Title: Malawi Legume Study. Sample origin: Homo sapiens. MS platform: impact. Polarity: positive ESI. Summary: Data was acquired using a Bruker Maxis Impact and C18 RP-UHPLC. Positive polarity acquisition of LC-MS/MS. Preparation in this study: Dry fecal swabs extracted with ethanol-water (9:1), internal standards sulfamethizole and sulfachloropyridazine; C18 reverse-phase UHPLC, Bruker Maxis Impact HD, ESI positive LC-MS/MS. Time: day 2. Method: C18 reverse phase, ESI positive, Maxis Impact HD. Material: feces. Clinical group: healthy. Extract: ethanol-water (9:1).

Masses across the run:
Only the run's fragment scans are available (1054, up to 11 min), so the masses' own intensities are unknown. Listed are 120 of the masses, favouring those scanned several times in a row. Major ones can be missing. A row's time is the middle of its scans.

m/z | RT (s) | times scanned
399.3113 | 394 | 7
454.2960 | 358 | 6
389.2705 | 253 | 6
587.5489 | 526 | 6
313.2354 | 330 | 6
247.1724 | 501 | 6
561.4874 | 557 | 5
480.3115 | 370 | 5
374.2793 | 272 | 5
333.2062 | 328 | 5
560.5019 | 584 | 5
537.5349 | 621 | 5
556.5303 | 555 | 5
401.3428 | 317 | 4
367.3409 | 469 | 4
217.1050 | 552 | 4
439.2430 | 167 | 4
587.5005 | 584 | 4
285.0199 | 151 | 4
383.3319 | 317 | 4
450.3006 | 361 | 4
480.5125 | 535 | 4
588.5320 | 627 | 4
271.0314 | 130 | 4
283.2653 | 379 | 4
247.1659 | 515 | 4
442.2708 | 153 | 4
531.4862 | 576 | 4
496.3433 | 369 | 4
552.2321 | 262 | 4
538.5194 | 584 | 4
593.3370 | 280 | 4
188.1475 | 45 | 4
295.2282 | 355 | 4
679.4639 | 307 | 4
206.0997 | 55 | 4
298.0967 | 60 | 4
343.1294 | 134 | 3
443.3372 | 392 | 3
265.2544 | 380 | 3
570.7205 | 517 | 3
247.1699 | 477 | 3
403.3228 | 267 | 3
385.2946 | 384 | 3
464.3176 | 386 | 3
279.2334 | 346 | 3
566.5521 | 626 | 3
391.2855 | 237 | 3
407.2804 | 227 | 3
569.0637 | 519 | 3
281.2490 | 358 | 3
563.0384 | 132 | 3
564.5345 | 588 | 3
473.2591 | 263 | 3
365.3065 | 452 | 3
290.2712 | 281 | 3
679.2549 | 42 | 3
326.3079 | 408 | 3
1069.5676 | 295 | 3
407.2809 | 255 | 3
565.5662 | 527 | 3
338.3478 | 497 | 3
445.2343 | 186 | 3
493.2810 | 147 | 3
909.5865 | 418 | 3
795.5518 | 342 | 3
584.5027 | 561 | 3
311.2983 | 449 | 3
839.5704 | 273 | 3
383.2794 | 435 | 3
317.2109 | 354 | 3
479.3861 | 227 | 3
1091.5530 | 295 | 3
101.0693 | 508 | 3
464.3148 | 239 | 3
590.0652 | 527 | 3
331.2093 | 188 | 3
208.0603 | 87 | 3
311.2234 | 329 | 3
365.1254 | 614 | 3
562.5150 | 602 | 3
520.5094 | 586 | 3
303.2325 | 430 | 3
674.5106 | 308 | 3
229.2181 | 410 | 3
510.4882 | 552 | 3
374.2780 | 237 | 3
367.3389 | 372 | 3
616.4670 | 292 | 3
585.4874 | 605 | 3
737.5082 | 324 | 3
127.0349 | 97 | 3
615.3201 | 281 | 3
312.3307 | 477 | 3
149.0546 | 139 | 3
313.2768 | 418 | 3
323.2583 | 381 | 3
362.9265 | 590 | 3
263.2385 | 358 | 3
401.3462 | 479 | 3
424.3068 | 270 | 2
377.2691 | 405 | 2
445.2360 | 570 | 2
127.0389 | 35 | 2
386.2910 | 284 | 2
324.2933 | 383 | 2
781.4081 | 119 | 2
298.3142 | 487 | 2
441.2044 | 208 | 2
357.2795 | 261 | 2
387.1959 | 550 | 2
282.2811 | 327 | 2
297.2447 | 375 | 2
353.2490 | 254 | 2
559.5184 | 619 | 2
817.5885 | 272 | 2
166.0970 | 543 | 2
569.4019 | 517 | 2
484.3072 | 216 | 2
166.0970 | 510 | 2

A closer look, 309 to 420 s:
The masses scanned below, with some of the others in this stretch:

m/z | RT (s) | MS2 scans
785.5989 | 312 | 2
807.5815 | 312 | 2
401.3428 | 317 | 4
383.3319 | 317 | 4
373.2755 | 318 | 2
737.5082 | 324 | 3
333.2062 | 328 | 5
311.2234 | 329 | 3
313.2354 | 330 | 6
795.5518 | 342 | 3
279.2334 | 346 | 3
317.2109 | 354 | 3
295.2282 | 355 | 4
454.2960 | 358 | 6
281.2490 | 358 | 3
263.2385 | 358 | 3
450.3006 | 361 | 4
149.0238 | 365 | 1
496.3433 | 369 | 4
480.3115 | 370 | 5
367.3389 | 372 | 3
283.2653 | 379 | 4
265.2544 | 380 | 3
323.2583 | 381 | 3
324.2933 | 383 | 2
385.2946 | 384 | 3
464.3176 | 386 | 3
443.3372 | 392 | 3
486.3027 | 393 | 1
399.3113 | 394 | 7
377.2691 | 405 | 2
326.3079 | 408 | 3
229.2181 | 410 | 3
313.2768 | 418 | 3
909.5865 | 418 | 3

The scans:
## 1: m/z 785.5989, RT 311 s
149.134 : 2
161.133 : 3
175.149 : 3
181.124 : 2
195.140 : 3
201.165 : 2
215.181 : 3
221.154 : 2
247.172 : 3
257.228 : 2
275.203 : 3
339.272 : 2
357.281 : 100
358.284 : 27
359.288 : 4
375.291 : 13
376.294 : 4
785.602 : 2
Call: Ion formula C48H81O8+; adduct and structure open. Confidence 1.00. Class: Steroids and steroid derivatives.
Fragment ions:
  357.281 C24H37O2+
  375.291 C24H39O3+
  785.602 C48H81O8+ (precursor)

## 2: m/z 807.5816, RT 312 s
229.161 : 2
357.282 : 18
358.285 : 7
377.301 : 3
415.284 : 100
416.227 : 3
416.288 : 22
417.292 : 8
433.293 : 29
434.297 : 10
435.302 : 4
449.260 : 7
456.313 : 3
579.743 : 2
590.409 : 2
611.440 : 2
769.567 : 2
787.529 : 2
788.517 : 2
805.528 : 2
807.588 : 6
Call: Ion formula C48H80NaO8+; adduct and structure open. Confidence 1.00. Class: Steroids and steroid derivatives.
Fragment ions:
  357.282 C24H37O2+

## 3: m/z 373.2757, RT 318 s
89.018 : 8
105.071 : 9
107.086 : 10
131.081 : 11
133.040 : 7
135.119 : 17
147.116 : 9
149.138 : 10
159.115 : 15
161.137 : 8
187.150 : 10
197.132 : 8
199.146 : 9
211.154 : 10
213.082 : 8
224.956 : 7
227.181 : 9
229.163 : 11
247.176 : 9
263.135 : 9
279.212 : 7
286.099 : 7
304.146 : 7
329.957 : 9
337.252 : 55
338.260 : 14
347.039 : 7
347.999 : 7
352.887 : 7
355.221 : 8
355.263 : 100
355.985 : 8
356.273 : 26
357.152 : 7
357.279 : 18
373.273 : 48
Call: Ion formula C24H37O3+; adduct and structure open. Confidence 0.94.
Fragment ions:
  105.071 C8H9+
  107.086 C8H11+
  147.116 C11H15+
  197.132 C15H17+
  227.181 C17H23+
  279.212 C21H27+
  337.252 C24H33O+ (loss of 2 H2O)
  355.263 C24H35O2+ (loss of H2O)
  373.273 C24H37O3+ (precursor)

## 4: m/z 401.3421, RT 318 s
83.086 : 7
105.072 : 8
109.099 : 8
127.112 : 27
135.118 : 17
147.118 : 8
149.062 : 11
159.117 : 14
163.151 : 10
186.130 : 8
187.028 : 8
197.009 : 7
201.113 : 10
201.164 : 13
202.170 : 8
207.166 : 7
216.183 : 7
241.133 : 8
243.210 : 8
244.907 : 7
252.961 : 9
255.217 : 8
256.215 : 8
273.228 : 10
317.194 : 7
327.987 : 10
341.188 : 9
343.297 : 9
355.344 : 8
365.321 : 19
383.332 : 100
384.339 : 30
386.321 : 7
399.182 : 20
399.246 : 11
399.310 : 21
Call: Ion formula C27H45O2+; adduct and structure open. Confidence 1.00. Class: Steroids and steroid derivatives.
Fragment ions:
  83.086 C6H11+
  127.112 C8H15O+
  159.117 C12H15+
  201.164 C15H21+
  243.210 C18H27+
  365.321 C27H41+ (loss of 2 H2O)
  383.332 C27H43O+ (loss of H2O)
Ranked candidates:
  0.35 alfacalcidol, C=C1C(=CC=C2CCCC3(C)C2CCC3C(C)CCCC(C)C)CC(O)CC1O as [M+H]+
  0.09 cholesta-5,7-dien-3beta,25-diol, CC(CCCC(C)(C)O)C1CCC2C3=CC=C4CC(O)CCC4(C)C3CCC21C as [M+H]+
  0.08 20,22-dihydroxycholesterol, CC(C)CCC(O)C(C)(O)C1CCC2C3CC=C4CC(O)CCC4(C)C3CCC21C as [M+H-H2O]+
  0.06 3beta-hydroxy-5-cholesten-26-al, CC(C=O)CCCC(C)C1CCC2C3CC=C4CC(O)CCC4(C)C3CCC12C as [M+H]+
  0.05 25-epoxycholesterol, CC(CCC1OC1(C)C)C1CCC2C3CC=C4CC(O)CCC4(C)C3CCC12C as [M+H]+
  0.37 something else

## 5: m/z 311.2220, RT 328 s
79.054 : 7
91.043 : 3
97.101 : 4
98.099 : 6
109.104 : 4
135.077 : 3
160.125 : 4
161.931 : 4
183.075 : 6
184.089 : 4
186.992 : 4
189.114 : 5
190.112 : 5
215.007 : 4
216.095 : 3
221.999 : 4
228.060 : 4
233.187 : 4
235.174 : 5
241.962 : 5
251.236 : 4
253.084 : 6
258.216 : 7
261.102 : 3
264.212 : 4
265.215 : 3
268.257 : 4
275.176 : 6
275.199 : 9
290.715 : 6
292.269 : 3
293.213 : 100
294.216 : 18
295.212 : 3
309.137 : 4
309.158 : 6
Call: Likely formula C18H30O4 ([M+H]+, ion C18H31O4+). Confidence 0.90.
Fragment ions:
  79.054 C6H7+
  97.101 C7H13+
  275.199 C18H27O2+ (loss of 2 H2O)
  293.213 C18H29O3+ (loss of H2O)

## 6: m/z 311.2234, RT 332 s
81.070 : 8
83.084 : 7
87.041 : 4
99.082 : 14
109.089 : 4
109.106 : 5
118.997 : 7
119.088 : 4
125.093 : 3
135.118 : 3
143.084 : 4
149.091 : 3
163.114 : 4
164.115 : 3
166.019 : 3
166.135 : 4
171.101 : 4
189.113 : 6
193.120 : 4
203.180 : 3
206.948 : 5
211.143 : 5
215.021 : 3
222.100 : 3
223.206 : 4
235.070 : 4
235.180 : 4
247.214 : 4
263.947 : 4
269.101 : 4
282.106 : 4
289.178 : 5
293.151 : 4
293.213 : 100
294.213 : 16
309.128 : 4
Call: Likely formula C18H30O4 ([M+H]+, ion C18H31O4+). Confidence 0.96.
Fragment ions:
  81.070 C6H9+
  83.084 C6H11+
  189.113 C9H17O4+
  223.206 C15H27O+ (loss of C3H4O3)
  293.213 C18H29O3+ (loss of H2O)

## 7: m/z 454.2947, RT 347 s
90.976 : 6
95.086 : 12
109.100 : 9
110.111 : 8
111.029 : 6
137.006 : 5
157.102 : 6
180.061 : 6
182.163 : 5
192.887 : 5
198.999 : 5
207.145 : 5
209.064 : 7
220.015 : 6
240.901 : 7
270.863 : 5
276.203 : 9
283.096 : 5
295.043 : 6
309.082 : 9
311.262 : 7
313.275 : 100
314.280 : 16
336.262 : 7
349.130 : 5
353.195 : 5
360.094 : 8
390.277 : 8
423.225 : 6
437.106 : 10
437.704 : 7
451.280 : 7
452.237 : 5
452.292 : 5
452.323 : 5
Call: [M+H]+ of LPE 16:0, C21H44NO7P (rule-based lipid annotation).
Fragment ions:
  95.086 C7H11+
  157.102 C12H13+
  198.999 C4H8O7P+
  283.096 C10H20O7P+
  313.275 C19H37O3+
  390.277 C20H41NO4P+ (loss of CH2O2 + H2O)

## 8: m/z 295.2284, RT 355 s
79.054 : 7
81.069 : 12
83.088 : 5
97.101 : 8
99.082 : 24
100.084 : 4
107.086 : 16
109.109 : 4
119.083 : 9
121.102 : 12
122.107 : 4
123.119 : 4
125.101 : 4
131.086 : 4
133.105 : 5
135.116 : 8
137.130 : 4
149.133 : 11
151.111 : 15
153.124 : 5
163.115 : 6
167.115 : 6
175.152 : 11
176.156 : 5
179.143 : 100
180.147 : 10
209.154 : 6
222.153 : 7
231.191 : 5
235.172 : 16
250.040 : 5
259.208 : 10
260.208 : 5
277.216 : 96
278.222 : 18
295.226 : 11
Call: [M+H]+ of C18H30O3. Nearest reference: FA 18:3;O; the fit is partial. Compound class: fatty acid.
Fragment ions:
  79.054 C6H7+
  81.069 C6H9+
  97.101 C7H13+
  99.082 C6H11O+
  107.086 C8H11+
  121.102 C9H13+
  131.086 C10H11+
  135.116 C10H15+
  149.133 C11H17+
  151.111 C10H15O+
  179.143 C12H19O+
  259.208 C18H27O+ (loss of 2 H2O)
  277.216 C18H29O2+ (loss of H2O)
  295.226 C18H31O3+ (precursor)

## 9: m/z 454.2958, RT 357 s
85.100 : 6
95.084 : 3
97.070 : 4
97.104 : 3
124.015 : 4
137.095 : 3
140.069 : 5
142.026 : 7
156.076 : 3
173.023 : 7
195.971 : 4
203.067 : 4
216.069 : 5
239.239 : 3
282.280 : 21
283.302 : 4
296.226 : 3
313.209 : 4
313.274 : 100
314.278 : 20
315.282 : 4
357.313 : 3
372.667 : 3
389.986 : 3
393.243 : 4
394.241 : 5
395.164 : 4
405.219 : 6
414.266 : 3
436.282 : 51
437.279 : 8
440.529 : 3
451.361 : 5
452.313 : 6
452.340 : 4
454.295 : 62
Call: Level 3: LPE 16:0 | C21H44NO7P | [M+H]+.
Fragment ions:
  85.100 C6H13+
  124.015 C2H7NO3P+
  140.069 C7H10NO2+
  142.026 C2H9NO4P+
  282.280 C18H36NO+
  313.274 C19H37O3+
  436.282 C21H43NO6P+ (loss of H2O)
  454.295 C21H45NO7P+ (precursor)

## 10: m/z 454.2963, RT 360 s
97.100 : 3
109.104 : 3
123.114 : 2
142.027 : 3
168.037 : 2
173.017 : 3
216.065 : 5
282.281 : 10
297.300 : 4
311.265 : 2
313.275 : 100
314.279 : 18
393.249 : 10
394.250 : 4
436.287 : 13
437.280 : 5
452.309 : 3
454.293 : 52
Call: Ion formula C21H45NO7P+; adduct and structure open. Confidence 1.00. Class: Glycerophospholipids.
Fragment ions:
  282.281 C18H36NO+
  313.275 C19H37O3+
  454.293 C21H45NO7P+ (precursor)

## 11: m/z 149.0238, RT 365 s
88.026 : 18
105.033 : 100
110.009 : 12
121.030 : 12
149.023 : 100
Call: Ion formula C8H5O3+; adduct and structure open. Confidence 0.92.
Fragment ions:
  105.033 C7H5O+ (loss of CO2)
  149.023 C8H5O3+ (precursor)

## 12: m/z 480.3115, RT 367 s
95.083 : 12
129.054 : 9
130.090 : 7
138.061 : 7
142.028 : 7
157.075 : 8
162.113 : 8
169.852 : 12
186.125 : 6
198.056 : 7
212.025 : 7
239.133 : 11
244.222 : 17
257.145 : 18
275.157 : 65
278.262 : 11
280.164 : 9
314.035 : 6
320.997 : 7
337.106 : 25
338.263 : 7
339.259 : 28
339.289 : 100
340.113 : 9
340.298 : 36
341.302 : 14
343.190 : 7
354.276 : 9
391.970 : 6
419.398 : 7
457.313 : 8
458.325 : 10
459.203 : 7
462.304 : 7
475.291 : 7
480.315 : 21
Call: Fragments are those of a lysophosphatidylethanolamine. Mass fits LPE 18:1, C23H46NO7P, as [M+H]+.
Fragment ions:
  129.054 C6H9O3+
  162.113 C7H16NO3+
  339.289 C21H39O3+
  343.190 C14H32O7P+
  354.276 C17H41NO4P+

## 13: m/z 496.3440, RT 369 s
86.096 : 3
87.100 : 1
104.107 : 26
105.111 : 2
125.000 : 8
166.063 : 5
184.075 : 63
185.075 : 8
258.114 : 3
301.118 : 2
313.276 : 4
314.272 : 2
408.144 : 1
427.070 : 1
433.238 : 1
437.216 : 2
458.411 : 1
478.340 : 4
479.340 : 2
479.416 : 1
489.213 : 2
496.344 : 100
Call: [M+H]+ of C24H50NO7P. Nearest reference: LPC 16:0; the fit is partial.
Fragment ions:
  86.096 C5H12N+
  104.107 C5H14NO+
  125.000 C2H6O4P+
  166.063 C5H13NO3P+
  313.276 C19H37O3+
  496.344 C24H51NO7P+ (precursor)

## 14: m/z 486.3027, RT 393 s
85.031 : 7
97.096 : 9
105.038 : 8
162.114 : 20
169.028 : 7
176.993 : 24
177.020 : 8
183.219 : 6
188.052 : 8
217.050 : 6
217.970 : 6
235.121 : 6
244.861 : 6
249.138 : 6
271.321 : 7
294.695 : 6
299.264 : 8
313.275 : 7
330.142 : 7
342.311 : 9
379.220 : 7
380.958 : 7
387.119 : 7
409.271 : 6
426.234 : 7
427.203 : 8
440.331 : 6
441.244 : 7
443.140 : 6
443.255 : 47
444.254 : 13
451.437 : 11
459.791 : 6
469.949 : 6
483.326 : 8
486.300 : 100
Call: Mass differences fit C3H6 to 444.254, C2H7N to 441.244.

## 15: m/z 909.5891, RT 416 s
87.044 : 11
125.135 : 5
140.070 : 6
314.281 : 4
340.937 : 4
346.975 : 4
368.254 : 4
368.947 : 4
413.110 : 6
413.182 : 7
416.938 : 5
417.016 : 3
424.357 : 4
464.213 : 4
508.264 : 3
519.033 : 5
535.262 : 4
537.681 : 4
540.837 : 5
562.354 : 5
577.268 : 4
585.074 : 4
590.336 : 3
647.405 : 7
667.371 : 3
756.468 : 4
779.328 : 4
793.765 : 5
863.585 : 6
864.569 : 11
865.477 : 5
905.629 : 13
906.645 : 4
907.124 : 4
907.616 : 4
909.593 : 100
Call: Mass differences fit CH3NO to 864.569, CH2O2 to 863.585. Fragments with one fitting formula: 87.044 C4H7O2+.

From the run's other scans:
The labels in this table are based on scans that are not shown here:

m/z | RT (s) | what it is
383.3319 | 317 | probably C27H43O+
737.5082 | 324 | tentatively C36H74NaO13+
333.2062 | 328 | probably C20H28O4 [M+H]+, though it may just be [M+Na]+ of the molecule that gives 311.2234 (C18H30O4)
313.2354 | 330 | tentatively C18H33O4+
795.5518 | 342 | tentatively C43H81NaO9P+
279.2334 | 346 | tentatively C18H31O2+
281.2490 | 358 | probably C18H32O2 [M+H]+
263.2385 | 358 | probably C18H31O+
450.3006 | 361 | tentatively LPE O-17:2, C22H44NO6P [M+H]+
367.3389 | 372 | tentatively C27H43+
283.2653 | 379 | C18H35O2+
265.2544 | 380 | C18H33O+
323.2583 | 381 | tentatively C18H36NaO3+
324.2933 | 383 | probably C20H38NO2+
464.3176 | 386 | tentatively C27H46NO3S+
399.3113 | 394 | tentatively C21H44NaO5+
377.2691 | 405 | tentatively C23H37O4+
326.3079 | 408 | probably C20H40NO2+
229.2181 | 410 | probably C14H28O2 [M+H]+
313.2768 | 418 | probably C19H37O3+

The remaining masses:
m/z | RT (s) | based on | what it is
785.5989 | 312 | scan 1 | C48H81O8+
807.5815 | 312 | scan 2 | C48H80NaO8+
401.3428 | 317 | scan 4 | C27H45O2+
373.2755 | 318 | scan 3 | C24H37O3+
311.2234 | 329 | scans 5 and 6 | probably C18H30O4 [M+H]+
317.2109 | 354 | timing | probably [M+Na]+ of the molecule that gives 295.2282 (tentatively FA 18:3;O or an isomer)
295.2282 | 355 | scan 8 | tentatively FA 18:3;O or an isomer, C18H30O3 [M+H]+
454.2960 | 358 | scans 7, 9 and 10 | LPE 16:0, C21H44NO7P [M+H]+
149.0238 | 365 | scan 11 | C8H5O3+
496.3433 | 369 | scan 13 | tentatively LPC 16:0 or an isomer, C24H50NO7P [M+H]+
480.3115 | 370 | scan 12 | LPE 18:1, C23H46NO7P [M+H]+
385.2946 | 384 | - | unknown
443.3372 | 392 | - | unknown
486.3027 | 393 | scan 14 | unknown
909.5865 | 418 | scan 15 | unknown

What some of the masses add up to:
- At 355 s, 2 masses probably come from one molecule, tentatively FA 18:3;O or an isomer (C18H30O3): 295.2282 [M+H]+ and 317.2109 [M+Na]+.